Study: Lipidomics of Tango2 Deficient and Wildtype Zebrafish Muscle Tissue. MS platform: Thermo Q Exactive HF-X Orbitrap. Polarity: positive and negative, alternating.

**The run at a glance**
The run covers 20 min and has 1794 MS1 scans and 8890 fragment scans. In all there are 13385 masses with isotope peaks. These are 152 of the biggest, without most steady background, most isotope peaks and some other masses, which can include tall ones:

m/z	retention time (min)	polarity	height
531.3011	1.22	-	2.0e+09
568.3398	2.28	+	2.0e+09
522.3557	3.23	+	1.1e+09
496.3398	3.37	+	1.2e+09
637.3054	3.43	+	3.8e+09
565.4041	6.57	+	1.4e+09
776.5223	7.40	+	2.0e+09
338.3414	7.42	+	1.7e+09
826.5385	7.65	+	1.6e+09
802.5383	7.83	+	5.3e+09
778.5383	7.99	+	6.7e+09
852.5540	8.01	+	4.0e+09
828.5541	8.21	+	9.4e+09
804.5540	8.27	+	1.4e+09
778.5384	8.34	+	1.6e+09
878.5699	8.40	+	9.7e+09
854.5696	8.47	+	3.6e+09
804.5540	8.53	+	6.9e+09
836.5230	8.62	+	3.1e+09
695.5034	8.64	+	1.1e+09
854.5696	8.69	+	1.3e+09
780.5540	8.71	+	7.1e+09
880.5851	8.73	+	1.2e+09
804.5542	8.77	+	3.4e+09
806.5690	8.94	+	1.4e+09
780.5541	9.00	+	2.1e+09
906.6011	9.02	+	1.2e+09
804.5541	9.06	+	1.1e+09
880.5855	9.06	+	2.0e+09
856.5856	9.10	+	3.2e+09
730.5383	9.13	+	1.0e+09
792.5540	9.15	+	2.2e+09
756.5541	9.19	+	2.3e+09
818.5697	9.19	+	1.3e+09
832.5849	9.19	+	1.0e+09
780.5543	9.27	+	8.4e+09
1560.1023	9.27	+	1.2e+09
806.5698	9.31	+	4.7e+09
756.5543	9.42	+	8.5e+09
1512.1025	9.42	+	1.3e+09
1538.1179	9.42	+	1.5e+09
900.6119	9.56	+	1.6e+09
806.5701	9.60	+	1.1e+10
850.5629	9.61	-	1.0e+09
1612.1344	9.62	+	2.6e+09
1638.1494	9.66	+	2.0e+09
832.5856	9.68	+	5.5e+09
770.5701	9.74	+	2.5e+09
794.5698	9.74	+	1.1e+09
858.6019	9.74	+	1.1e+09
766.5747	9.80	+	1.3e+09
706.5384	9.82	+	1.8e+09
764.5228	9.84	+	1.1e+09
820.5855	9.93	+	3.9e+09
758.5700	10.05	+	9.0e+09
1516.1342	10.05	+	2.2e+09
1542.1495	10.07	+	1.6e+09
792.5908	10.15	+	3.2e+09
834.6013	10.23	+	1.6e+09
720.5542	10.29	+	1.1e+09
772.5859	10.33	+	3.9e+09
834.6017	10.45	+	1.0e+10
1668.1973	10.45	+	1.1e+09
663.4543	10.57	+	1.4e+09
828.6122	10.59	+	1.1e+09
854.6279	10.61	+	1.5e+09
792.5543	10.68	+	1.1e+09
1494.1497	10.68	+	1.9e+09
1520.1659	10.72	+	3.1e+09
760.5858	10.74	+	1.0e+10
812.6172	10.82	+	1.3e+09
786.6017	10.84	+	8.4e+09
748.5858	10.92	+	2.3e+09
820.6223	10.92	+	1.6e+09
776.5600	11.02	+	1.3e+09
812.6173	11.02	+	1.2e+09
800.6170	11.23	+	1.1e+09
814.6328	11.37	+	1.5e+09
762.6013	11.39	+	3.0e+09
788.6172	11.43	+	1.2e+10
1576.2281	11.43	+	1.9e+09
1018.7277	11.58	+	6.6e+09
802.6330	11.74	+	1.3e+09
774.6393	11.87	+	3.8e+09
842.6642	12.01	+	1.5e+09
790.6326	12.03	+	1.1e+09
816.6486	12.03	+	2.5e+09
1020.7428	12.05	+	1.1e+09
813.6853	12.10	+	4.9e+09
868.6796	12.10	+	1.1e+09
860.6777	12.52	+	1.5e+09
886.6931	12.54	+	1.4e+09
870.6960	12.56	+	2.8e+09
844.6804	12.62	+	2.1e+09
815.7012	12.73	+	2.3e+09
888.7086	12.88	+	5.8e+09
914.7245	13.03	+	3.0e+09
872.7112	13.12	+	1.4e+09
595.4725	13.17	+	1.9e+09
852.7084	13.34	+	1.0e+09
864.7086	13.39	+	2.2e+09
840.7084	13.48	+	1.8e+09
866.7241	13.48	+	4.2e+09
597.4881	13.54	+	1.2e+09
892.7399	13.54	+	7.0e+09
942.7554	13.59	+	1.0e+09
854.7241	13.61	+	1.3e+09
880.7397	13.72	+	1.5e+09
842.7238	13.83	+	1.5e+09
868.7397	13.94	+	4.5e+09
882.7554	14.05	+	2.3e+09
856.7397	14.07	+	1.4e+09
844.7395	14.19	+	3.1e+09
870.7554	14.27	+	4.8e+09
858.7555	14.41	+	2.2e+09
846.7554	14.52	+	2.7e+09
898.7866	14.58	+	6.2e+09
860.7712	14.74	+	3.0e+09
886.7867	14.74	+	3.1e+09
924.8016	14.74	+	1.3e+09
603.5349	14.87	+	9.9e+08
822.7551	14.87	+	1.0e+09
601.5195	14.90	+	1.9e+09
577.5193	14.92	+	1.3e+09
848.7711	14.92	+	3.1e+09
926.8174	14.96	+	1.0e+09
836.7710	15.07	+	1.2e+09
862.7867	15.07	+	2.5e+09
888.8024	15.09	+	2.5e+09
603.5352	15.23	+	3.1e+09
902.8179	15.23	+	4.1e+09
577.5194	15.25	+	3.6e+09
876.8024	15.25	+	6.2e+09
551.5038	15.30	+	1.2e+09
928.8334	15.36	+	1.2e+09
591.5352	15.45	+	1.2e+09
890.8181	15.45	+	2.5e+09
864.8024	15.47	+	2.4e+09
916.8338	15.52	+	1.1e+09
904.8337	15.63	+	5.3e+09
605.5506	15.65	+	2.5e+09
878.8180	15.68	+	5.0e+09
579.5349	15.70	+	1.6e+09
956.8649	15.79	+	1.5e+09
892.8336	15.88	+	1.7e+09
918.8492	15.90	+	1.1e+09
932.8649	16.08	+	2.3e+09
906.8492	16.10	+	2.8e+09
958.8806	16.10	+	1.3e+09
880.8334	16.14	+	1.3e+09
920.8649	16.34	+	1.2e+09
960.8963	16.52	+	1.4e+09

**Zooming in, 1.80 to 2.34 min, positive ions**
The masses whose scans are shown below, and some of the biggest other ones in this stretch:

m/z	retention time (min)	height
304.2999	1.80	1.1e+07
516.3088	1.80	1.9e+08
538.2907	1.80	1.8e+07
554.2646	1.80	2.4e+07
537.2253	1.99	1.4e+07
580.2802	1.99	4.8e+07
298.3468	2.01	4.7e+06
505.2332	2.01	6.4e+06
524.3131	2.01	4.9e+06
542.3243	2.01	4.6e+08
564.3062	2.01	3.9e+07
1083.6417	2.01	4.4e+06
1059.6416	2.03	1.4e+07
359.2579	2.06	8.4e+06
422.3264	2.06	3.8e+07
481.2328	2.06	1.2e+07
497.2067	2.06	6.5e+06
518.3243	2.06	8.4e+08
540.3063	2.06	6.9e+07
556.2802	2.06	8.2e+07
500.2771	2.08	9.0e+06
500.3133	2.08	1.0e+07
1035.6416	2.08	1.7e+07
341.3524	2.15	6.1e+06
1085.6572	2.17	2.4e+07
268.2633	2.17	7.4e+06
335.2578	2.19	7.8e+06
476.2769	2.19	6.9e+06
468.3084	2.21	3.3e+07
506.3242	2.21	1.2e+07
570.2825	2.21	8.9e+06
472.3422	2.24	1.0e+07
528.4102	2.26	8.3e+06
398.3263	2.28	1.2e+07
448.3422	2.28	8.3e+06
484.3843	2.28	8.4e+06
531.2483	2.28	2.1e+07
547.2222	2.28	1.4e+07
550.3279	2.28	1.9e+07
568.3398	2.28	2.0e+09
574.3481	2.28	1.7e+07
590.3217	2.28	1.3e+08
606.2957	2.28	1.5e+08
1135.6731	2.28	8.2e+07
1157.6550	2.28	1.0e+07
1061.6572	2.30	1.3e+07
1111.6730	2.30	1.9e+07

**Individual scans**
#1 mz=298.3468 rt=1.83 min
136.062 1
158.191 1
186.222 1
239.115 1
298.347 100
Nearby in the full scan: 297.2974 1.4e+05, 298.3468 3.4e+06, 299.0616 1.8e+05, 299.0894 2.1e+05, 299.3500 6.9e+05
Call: Ion formula C20H44N+; adduct and structure open. Class: Organonitrogen compounds.
Peak assignments:
  158.191 C10H24N+ (loss of C10H20)
  186.222 C12H28N+ (loss of C8H16)
  298.347 C20H44N+ (precursor)

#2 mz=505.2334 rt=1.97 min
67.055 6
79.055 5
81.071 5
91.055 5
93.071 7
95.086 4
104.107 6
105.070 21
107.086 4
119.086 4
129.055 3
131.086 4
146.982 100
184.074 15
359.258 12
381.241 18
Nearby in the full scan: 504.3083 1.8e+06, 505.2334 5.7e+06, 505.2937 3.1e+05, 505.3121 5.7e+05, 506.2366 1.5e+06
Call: Ion formula probably C25H39NaO7P+. This ion alone may not settle the call.
Peak assignments:
  67.055 C5H7+
  79.055 C6H7+
  81.071 C6H9+
  91.055 C7H7+
  93.071 C7H9+
  95.086 C7H11+
  105.070 C8H9+
  146.982 C2H5NaO4P+
  381.241 C23H34NaO3+ (loss of C2H5O4P)

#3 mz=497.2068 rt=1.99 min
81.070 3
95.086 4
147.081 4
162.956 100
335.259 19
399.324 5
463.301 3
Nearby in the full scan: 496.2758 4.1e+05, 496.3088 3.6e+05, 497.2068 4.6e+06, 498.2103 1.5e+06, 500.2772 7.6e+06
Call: Ion formula C23H39KO7P+; adduct and structure open. This ion alone may not settle the call.
Peak assignments:
  147.081 C10H11O+
  162.956 C2H5KO4P+
  335.259 C21H35O3+ (loss of C2H4KO4P)

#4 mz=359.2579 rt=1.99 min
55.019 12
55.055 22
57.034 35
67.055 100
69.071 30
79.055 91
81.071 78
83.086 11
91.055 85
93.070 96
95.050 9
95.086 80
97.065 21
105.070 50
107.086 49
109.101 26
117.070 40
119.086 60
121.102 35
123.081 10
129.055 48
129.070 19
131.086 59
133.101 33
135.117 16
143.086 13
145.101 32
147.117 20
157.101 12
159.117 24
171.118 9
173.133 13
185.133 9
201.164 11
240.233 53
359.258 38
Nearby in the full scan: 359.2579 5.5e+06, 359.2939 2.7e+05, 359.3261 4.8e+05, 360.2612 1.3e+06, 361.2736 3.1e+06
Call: Comes out with scan 2, whose fragments include this mass, so it may be a piece formed before the scan. From this scan alone: Ion formula C23H35O3+; adduct and structure open.
Peak assignments:
  55.019 C3H3O+
  55.055 C4H7+
  57.034 C3H5O+
  67.055 C5H7+
  69.071 C5H9+
  79.055 C6H7+
  81.071 C6H9+
  83.086 C6H11+
  91.055 C7H7+
  93.070 C7H9+
  95.050 C6H7O+
  95.086 C7H11+
  97.065 C6H9O+
  105.070 C8H9+
  107.086 C8H11+
  109.101 C8H13+
  117.070 C9H9+
  119.086 C9H11+
  121.102 C9H13+
  123.081 C8H11O+
  129.055 C6H9O3+
  129.070 C10H9+
  131.086 C10H11+
  133.101 C10H13+
  135.117 C10H15+
  143.086 C11H11+
  145.101 C11H13+
  147.117 C11H15+
  157.101 C12H13+
  159.117 C12H15+
  171.118 C13H15+ (loss of C10H20O3)
  173.133 C13H17+ (loss of C10H18O3)
  185.133 C14H17+ (loss of C9H18O3)
  201.164 C15H21+ (loss of C8H14O3)
  359.258 C23H35O3+ (precursor)

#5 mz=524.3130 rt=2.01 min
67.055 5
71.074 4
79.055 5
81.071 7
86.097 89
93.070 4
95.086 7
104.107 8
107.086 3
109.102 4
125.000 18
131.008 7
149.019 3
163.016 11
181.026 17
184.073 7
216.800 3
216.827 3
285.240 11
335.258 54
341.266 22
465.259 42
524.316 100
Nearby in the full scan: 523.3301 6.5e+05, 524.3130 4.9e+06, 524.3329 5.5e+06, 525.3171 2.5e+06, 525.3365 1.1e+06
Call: Low-mass fragments fit 104.107 C5H14NO+, 95.086 C7H11+, 86.097 C5H12N+, 81.071 C6H9+, 79.055 C6H7+, 67.055 C5H7+. The spectrum may be mixed.

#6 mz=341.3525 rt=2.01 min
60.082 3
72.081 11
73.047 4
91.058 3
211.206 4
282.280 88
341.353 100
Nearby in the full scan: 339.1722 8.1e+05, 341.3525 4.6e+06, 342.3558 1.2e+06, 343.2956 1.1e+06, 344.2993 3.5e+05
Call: C21H45N2O+; most likely C21H45N2O as [M]+. No structure assigned.
Ranked candidates for C21H45N2O [M]+:
  CCCCCCCCCCCCCC(=O)NCCCC[N+](C)(C)C (in silico) 18%
  something else 82%
Peak assignments:
  72.081 C4H10N+
  211.206 C14H27O+ (loss of C7H18N2)
  282.280 C18H36NO+ (loss of C3H9N)
  341.353 C21H45N2O+ (precursor)

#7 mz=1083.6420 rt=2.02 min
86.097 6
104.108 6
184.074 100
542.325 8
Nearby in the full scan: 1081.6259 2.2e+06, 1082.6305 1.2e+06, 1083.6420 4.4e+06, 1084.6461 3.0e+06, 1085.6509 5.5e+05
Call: Ion formula probably C56H97N2O14P2+.
Peak assignments:
  86.097 C5H12N+
  104.108 C5H14NO+
  184.074 C5H15NO4P+

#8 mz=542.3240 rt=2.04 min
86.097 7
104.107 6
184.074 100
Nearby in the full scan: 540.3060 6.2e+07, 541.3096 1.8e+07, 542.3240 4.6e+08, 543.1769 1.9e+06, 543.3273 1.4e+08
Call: [M+H]+ of LPC 20:5, C28H48NO7P (rule-based lipid annotation). Double-bond position and branching are not determined.
Peak assignments:
  86.097 C5H12N+
  104.107 C5H14NO+
  184.074 C5H15NO4P+

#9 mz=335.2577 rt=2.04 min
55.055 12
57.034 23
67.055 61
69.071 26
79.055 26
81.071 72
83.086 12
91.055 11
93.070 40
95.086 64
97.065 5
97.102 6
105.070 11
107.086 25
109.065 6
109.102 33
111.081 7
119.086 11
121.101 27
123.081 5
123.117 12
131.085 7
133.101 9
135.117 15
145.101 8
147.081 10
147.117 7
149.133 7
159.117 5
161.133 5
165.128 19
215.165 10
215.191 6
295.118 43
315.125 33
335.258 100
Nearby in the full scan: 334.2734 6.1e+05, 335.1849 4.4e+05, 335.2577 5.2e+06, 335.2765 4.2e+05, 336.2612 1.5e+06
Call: Ion formula C21H35O3+; adduct and structure open.
Peak assignments:
  55.055 C4H7+
  57.034 C3H5O+
  67.055 C5H7+
  69.071 C5H9+
  79.055 C6H7+
  81.071 C6H9+
  83.086 C6H11+
  91.055 C7H7+
  93.070 C7H9+
  95.086 C7H11+
  97.065 C6H9O+
  97.102 C7H13+
  105.070 C8H9+
  107.086 C8H11+
  109.065 C7H9O+
  109.102 C8H13+
  111.081 C7H11O+
  119.086 C9H11+
  121.101 C9H13+
  123.081 C8H11O+
  123.117 C9H15+
  133.101 C10H13+
  135.117 C10H15+
  145.101 C11H13+ (loss of C10H22O3)
  147.081 C10H11O+ (loss of C11H24O2)
  147.117 C11H15+ (loss of C10H20O3)
  149.133 C11H17+ (loss of C10H18O3)
  159.117 C12H15+ (loss of C9H20O3)
  161.133 C12H17+ (loss of C9H18O3)
  165.128 C11H17O+ (loss of C10H18O2)
  215.165 C12H23O3+ (loss of C9H12)
  335.258 C21H35O3+ (precursor)

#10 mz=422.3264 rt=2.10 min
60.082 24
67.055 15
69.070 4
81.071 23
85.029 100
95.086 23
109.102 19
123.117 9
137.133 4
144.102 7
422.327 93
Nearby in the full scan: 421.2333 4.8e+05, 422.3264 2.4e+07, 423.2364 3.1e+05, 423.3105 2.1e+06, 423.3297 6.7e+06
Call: acylcarnitine; CAR 18:3; C25H43NO4; [M+H]+. Double-bond position and branching are not determined.
Peak assignments:
  60.082 C3H10N+
  67.055 C5H7+
  81.071 C6H9+
  85.029 C4H5O2+
  95.086 C7H11+
  109.102 C8H13+
  123.117 C9H15+
  144.102 C7H14NO2+
  422.327 C25H44NO4+ (precursor)

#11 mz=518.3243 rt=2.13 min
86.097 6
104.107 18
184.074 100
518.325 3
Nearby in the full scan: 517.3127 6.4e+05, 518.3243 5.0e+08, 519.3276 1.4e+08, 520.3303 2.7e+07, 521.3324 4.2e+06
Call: [M+H]+ of LPC 18:3, C26H48NO7P (rule-based lipid annotation). Double-bond position and branching are not determined.
Peak assignments:
  86.097 C5H12N+
  104.107 C5H14NO+
  184.074 C5H15NO4P+
  518.325 C26H49NO7P+ (precursor)

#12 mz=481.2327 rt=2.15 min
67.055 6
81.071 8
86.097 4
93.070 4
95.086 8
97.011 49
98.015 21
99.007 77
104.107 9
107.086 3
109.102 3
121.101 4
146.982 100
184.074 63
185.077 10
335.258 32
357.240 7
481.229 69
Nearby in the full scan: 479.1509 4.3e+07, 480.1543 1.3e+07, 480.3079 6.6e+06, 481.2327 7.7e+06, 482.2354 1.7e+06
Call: Low-mass fragments fit 104.107 C5H14NO+, 95.086 C7H11+, 81.071 C6H9+, 67.055 C5H7+.

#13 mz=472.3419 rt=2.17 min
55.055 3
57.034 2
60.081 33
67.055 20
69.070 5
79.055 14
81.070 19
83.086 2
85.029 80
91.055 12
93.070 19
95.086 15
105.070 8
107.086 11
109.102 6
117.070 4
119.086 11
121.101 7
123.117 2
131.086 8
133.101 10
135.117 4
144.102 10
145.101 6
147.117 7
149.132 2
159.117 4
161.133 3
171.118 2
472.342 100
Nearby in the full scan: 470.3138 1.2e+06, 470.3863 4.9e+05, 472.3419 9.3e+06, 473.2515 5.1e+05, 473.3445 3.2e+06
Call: Ion formula C29H46NO4+; adduct and structure open. Class: Fatty Acyls.
Peak assignments:
  60.081 C3H10N+
  67.055 C5H7+
  69.070 C5H9+
  79.055 C6H7+
  81.070 C6H9+
  85.029 C4H5O2+
  91.055 C7H7+
  93.070 C7H9+
  95.086 C7H11+
  105.070 C8H9+
  107.086 C8H11+
  109.102 C8H13+
  117.070 C9H9+
  119.086 C9H11+
  121.101 C9H13+
  131.086 C10H11+
  133.101 C10H13+
  135.117 C10H15+
  144.102 C7H14NO2+
  145.101 C11H13+
  147.117 C11H15+
  159.117 C12H15+
  161.133 C12H17+
  472.342 C29H46NO4+ (precursor)

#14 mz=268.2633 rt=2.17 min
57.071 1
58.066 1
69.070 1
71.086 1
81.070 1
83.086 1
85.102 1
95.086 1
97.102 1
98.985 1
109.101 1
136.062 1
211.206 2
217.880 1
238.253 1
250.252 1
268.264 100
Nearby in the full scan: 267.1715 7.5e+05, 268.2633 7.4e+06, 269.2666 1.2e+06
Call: Ion formula C17H34NO+; adduct and structure open.
Peak assignments:
  57.071 C4H9+
  58.066 C3H8N+
  69.070 C5H9+ (loss of C12H25NO)
  71.086 C5H11+ (loss of C12H23NO)
  81.070 C6H9+ (loss of C11H25NO)
  83.086 C6H11+ (loss of C11H23NO)
  85.102 C6H13+ (loss of C11H21NO)
  95.086 C7H11+ (loss of C10H23NO)
  97.102 C7H13+ (loss of C10H21NO)
  109.101 C8H13+ (loss of C9H21NO)
  211.206 C14H27O+ (loss of C3H7N)
  268.264 C17H34NO+ (precursor)

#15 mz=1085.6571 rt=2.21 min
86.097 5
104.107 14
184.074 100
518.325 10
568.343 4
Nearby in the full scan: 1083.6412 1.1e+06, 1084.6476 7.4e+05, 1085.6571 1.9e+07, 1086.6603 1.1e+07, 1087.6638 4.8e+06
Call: Low-mass fragments fit 104.107 C5H14NO+, 86.097 C5H12N+.

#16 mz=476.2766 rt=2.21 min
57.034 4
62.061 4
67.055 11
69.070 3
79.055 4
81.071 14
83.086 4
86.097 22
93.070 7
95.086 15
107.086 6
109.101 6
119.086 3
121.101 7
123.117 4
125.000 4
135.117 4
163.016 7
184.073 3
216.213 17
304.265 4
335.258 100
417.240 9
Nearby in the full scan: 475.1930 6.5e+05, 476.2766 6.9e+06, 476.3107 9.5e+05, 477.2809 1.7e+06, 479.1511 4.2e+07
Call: Level 3: LPE 18:3 | C23H42NO7P | [M+H]+. The chain is known only by its carbons and double bonds.
Peak assignments:
  67.055 C5H7+
  79.055 C6H7+
  81.071 C6H9+
  93.070 C7H9+
  95.086 C7H11+
  107.086 C8H11+
  109.101 C8H13+
  121.101 C9H13+
  163.016 C5H8O4P+
  335.258 C21H35O3+ (loss of C2H8NO4P)
  417.240 C21H38O6P+ (loss of C2H5NO)

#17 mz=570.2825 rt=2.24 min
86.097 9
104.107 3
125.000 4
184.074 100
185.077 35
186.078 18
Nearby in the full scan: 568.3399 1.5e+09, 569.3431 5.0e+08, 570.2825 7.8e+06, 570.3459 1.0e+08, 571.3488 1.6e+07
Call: A weak lead: LPS 22:6, C28H44NO9P, [M+H]+. The spectrum may be mixed.
Peak assignments:
  86.097 C5H12N+
  184.074 C5H15NO4P+

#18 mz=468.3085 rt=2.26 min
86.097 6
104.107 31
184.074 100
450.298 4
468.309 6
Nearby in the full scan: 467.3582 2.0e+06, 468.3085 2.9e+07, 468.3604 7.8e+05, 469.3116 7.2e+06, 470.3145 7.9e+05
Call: [M+H]+ of LPC 14:0, C22H46NO7P (rule-based lipid annotation).
Peak assignments:
  86.097 C5H12N+
  104.107 C5H14NO+
  184.074 C5H15NO4P+
  468.309 C22H47NO7P+ (precursor)

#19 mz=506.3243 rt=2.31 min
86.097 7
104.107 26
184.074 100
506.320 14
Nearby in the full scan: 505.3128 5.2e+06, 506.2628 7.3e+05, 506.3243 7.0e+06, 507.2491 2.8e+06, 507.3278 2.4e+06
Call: Level 3: LPC 17:2 | C25H48NO7P | [M+H]+. Double-bond position and branching are not determined.
Peak assignments:
  86.097 C5H12N+
  104.107 C5H14NO+
  184.074 C5H15NO4P+

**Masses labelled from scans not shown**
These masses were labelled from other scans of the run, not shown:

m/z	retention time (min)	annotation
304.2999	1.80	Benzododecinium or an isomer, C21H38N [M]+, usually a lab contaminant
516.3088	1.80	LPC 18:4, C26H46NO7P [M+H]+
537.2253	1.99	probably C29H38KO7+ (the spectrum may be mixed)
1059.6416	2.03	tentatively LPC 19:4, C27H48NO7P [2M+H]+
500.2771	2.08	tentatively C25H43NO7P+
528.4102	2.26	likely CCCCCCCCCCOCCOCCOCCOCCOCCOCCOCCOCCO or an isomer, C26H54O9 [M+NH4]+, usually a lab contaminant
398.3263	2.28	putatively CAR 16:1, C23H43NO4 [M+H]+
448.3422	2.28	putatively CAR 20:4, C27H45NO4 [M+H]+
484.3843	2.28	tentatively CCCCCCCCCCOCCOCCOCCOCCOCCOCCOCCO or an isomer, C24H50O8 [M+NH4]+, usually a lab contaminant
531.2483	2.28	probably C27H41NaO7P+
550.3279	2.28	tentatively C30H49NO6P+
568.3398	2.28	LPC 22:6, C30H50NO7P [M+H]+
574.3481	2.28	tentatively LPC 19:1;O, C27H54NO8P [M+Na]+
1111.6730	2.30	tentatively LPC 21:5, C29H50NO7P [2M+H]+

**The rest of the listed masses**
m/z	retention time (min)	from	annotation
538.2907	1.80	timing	probably [M+Na]+ of the molecule that gives 516.3088 (LPC 18:4)
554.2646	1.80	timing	probably [M+K]+ of the molecule that gives 516.3088 (LPC 18:4)
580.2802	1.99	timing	probably [M+K]+ of the molecule that gives 542.3243 (LPC 20:5)
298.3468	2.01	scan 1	C20H44N+
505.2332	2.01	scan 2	tentatively C25H39NaO7P+
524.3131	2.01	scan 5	unlabelled
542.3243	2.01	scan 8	LPC 20:5, C28H48NO7P [M+H]+
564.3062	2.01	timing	probably [M+Na]+ of the molecule that gives 542.3243 (LPC 20:5)
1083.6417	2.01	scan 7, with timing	probably [2M+H]+ of the molecule that gives 542.3243 (LPC 20:5)
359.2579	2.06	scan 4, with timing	C23H35O3+, probably an in-source fragment of the molecule that gives 505.2332 (tentatively C25H39NaO7P+)
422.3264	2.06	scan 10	CAR 18:3, C25H43NO4 [M+H]+
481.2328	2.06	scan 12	unlabelled
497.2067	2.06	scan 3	probably C23H39KO7P+
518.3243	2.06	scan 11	LPC 18:3, C26H48NO7P [M+H]+
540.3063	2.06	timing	probably [M+Na]+ of the molecule that gives 518.3243 (LPC 18:3)
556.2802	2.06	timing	probably [M+K]+ of the molecule that gives 518.3243 (LPC 18:3)
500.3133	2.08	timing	probably [M+H-H2O]+ of the molecule that gives 518.3243 (LPC 18:3)
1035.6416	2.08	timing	probably [2M+H]+ of the molecule that gives 518.3243 (LPC 18:3)
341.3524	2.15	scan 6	probably C21H45N2O [M]+
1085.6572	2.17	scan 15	unlabelled
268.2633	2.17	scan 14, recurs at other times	C17H34NO+ (perhaps background, or a peak's tail)
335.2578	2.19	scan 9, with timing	C21H35O3+, probably an in-source fragment of the molecule that gives 476.2769 (LPE 18:3)
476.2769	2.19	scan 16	LPE 18:3, C23H42NO7P [M+H]+
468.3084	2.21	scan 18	LPC 14:0, C22H46NO7P [M+H]+
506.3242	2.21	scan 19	LPC 17:2, C25H48NO7P [M+H]+
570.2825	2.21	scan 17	tentatively LPS 22:6, C28H44NO9P [M+H]+ (the spectrum may be mixed)
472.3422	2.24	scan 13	C29H46NO4+
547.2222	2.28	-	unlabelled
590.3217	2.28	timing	probably [M+Na]+ of the molecule that gives 568.3398 (LPC 22:6)
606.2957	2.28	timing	probably [M+K]+ of the molecule that gives 568.3398 (LPC 22:6)
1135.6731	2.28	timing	probably [2M+H]+ of the molecule that gives 568.3398 (LPC 22:6)
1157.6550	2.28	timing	probably [2M+Na]+ of the molecule that gives 568.3398 (LPC 22:6)
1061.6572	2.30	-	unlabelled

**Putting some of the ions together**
- At 1.80 min, 3 masses probably come from one molecule, LPC 18:4 (C26H46NO7P): 516.3088 [M+H]+, 538.2907 [M+Na]+ and 554.2646 [M+K]+.
- At 2.01 min, 4 masses probably come from one molecule, LPC 20:5 (C28H48NO7P): 542.3243 [M+H]+, 564.3062 [M+Na]+, 580.2802 [M+K]+ and 1083.6417 [2M+H]+.
- At 2.06 min, 5 masses probably come from one molecule, LPC 18:3 (C26H48NO7P): 518.3243 [M+H]+, 540.3063 [M+Na]+, 556.2802 [M+K]+, 500.3133 [M+H-H2O]+ and 1035.6416 [2M+H]+.
- At 2.19 min, 2 masses probably come from one molecule, LPE 18:3 (C23H42NO7P): 476.2769 [M+H]+ and 335.2578 fragment.
- At 2.28 min, 5 masses probably come from one molecule, LPC 22:6 (C30H50NO7P): 568.3398 [M+H]+, 590.3217 [M+Na]+, 606.2957 [M+K]+, 1135.6731 [2M+H]+ and 1157.6550 [2M+Na]+.